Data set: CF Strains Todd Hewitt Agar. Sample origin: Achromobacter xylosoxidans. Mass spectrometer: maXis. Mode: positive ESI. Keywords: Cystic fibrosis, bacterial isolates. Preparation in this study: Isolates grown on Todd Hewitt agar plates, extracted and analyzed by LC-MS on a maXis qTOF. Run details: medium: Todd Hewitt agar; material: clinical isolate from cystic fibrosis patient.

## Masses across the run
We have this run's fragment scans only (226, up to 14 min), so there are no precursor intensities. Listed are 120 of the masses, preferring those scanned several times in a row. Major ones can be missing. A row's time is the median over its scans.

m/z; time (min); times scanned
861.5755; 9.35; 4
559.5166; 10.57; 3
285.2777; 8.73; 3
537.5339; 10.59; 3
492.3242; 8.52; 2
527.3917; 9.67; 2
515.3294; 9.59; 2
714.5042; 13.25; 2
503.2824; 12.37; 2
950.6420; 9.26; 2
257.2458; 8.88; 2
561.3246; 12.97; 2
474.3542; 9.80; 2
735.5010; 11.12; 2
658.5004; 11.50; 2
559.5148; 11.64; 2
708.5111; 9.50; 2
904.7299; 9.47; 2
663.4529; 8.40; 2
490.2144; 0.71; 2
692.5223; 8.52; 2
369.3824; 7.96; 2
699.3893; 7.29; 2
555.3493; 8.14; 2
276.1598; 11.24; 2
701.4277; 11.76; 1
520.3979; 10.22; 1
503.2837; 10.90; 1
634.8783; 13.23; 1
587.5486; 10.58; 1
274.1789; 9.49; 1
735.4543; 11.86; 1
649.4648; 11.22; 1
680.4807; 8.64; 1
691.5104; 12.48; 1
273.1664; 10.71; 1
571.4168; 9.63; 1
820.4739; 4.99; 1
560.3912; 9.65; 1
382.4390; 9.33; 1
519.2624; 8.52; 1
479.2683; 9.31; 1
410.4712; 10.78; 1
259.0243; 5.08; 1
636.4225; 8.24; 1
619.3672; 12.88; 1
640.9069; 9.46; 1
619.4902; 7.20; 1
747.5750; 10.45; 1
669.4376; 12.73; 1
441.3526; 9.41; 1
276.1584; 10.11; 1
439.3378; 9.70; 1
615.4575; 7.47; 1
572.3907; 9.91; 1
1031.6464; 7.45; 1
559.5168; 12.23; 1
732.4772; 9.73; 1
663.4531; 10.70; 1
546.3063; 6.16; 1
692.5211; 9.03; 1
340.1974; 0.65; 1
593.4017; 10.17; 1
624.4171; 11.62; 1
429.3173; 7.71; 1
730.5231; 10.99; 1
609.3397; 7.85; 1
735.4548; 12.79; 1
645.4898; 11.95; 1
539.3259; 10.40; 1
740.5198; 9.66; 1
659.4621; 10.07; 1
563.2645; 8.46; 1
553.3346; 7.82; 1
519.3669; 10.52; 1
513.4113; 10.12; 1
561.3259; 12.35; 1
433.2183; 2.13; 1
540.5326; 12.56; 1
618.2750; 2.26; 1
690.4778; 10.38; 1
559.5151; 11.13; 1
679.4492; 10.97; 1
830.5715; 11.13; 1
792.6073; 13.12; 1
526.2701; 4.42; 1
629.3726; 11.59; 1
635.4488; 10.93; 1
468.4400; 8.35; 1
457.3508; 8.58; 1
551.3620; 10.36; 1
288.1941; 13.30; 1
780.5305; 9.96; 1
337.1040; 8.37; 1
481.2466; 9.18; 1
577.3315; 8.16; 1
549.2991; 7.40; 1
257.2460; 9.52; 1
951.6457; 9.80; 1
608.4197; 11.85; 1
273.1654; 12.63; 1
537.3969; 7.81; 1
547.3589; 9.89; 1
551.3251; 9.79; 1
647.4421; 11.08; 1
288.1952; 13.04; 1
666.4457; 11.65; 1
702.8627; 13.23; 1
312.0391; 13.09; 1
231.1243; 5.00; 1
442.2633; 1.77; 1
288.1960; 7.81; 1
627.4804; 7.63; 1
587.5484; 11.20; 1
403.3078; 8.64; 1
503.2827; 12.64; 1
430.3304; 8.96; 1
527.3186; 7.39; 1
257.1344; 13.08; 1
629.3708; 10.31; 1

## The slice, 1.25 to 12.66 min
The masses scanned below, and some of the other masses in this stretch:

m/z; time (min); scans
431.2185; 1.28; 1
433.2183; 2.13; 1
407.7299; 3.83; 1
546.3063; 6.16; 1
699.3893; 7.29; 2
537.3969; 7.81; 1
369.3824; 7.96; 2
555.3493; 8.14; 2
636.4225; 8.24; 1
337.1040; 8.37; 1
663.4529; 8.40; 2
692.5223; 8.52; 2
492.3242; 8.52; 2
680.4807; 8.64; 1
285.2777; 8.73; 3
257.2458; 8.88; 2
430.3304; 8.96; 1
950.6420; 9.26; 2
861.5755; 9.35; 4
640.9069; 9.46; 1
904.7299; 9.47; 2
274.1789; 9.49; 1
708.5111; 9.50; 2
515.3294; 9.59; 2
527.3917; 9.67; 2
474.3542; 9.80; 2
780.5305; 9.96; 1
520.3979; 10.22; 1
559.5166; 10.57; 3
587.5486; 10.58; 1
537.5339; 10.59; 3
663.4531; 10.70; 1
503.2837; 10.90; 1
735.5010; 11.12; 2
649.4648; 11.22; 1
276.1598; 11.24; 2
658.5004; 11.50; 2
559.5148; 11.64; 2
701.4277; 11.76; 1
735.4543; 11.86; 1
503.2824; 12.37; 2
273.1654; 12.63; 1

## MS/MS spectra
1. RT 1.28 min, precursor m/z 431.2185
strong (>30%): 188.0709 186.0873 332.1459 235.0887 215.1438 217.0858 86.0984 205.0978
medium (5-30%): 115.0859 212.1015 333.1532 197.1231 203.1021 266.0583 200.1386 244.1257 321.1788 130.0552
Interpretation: Small ions: 115.0859 C5H11N2O+. No formula scored well. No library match.

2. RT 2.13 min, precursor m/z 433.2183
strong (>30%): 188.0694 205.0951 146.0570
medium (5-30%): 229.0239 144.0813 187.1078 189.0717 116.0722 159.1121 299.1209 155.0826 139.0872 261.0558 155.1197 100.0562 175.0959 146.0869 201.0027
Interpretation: Small ions: 144.0813 C10H10N+, 139.0872 C7H11N2O+. No formula scored well. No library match.

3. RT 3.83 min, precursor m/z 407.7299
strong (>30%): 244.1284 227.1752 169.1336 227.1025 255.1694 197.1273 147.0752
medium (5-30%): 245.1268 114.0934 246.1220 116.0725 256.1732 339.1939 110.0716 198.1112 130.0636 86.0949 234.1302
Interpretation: Small ions: 147.0752 C5H11N2O3+, 86.0949 C5H12N+. No formula scored well. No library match.

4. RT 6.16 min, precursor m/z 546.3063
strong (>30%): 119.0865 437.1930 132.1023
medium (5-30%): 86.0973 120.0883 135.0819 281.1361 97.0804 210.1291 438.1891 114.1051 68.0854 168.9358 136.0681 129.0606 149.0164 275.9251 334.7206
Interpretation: Small ions: 132.1023 C6H14NO2+, 86.0973 C5H12N+. No formula scored well. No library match.

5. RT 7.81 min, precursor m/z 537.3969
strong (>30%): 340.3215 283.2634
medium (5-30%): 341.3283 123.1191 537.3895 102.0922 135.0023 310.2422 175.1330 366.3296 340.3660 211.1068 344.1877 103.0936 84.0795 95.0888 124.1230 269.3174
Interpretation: Small ions: 102.0922 C5H12NO+, 84.0795 C5H10N+. No formula scored well. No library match.

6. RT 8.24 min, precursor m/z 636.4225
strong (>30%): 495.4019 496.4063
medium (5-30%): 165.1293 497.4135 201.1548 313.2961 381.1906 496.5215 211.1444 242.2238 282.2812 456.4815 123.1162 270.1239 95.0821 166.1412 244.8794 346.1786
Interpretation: Losses from the precursor: C2H8NO4P to 495.4019. Tentative composition C32H63NO9P+. (p = 0.78)

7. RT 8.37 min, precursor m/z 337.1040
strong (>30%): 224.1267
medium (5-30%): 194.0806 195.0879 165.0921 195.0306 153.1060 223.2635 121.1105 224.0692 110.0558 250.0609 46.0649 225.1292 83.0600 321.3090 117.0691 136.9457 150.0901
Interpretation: Small ions: 83.0600 C4H7N2+, 46.0649 C2H8N+. No formula scored well. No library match.

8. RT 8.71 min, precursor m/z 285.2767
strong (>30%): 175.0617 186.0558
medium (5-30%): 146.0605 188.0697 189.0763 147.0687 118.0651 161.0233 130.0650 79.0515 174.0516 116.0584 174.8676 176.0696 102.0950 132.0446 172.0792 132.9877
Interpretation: No formula scored well. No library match.

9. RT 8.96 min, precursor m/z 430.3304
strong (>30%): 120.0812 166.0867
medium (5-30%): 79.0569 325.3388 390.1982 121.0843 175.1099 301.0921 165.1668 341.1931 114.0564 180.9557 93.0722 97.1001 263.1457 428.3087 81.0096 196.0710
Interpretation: Composition C27H44NO3+; not identified further. Some main peaks are unassigned, so the spectrum may be mixed.

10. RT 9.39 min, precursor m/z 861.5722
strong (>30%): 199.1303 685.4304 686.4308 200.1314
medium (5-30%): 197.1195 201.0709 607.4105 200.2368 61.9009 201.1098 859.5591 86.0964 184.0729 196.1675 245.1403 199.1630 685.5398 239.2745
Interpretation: Losses from the precursor: C6H8O6 to 685.5398. Tentative composition C48H82N2O9P+. A better scan would help confirm this. (p = 0.74)

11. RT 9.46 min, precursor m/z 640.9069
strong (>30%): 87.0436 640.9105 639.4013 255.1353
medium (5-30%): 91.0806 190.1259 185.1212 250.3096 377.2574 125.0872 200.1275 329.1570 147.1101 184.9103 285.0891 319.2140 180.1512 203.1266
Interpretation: Small ions: 87.0436 C4H7O2+. No formula scored well. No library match.

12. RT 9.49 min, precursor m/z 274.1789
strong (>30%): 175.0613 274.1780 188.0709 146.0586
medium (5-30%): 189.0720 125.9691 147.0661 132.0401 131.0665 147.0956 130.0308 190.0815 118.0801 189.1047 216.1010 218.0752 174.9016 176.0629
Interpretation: Fragments: 216.1010 C13H14NO2+, 188.0709 C11H10NO2+, 146.0586 C9H8NO+. Likely formula C17H23NO2 ([M+H]+, ion C17H24NO2+). (p = 0.84)

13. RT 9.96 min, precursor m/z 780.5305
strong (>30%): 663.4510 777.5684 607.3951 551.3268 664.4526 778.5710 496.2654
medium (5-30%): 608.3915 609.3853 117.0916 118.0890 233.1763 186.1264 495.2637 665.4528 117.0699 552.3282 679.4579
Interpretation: Small ions: 117.0916 C6H13O2+, 117.0699 C9H9+. No formula scored well. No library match.

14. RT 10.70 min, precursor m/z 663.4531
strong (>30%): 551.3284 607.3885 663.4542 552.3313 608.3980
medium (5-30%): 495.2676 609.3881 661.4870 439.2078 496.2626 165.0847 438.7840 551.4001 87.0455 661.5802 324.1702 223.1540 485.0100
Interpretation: Losses from the precursor: C4H8 to 607.3885. Fragment formulas: 607.3885 C38H56O4P+, 551.3284 C34H48O4P+, 495.2676 C30H40O4P+. Likely formula C42H63O4P ([M+H]+, ion C42H64O4P+). (p = 0.81). Likely class: Organic phosphoric acids and derivatives.
Structure candidates for C42H63O4P [M+H]+, most likely first:
Tris(2,4-di-tert-butylphenyl)phosphate, CC(C)(C)c1ccc(OP(=O)(Oc2ccc(C(C)(C)C)cc2C(C)(C)C)Oc2ccc(C(C)(C)C)cc2C(C)(C)C)c(C(C)(C)C)c1 (0.43)
tris(2,6-ditert-butylphenyl) phosphate, CC(C)(C)c1cccc(C(C)(C)C)c1OP(=O)(Oc1c(C(C)(C)C)cccc1C(C)(C)C)Oc1c(C(C)(C)C)cccc1C(C)(C)C (0.06)
CC(C)(C)c1cc(OP(=O)(Oc2ccc(C(C)(C)C)cc2C(C)(C)C)Oc2ccc(C(C)(C)C)cc2C(C)(C)C)cc(C(C)(C)C)c1 (0.03)
not listed (0.48)

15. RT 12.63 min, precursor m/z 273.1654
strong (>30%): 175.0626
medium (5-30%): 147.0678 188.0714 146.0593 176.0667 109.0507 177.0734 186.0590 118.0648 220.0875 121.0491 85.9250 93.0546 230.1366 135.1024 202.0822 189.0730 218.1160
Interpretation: Small ions: 93.0546 C3H9O3+. No formula scored well. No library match.

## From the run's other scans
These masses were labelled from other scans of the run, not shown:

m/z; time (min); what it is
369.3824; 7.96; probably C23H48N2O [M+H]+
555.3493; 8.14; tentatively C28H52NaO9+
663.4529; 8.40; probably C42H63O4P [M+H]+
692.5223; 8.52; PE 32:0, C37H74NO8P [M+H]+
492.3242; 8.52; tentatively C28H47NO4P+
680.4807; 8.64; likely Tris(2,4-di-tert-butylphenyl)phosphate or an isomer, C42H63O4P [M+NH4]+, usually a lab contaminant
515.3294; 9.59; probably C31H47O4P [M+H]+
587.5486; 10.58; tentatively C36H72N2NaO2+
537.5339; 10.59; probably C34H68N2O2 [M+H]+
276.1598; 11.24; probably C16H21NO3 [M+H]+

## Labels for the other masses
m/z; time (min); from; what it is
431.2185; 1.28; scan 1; no label
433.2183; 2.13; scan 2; no label
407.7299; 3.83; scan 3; no label
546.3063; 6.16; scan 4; no label
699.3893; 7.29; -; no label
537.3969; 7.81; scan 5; no label
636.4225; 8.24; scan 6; tentatively C32H63NO9P+
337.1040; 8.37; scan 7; no label
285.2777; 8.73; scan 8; no label
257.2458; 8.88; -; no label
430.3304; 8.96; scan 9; probably C27H44NO3+ (the spectrum may be mixed)
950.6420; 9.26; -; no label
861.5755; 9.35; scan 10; tentatively C48H82N2O9P+
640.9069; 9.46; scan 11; no label
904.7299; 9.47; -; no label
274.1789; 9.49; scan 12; probably C17H23NO2 [M+H]+
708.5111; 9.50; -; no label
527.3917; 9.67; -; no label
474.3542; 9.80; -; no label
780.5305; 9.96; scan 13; no label
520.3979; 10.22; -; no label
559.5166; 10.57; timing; probably [M+Na]+ of the molecule that gives 537.5339 (C34H68N2O2)
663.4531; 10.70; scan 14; probably C42H63O4P [M+H]+
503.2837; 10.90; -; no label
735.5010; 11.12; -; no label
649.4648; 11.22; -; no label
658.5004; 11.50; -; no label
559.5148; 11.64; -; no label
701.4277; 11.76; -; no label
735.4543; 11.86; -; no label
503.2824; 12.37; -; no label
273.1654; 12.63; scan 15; no label

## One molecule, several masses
- At 10.59 min, 2 masses probably come from one molecule, C34H68N2O2: 537.5339 [M+H]+ and 559.5166 [M+Na]+.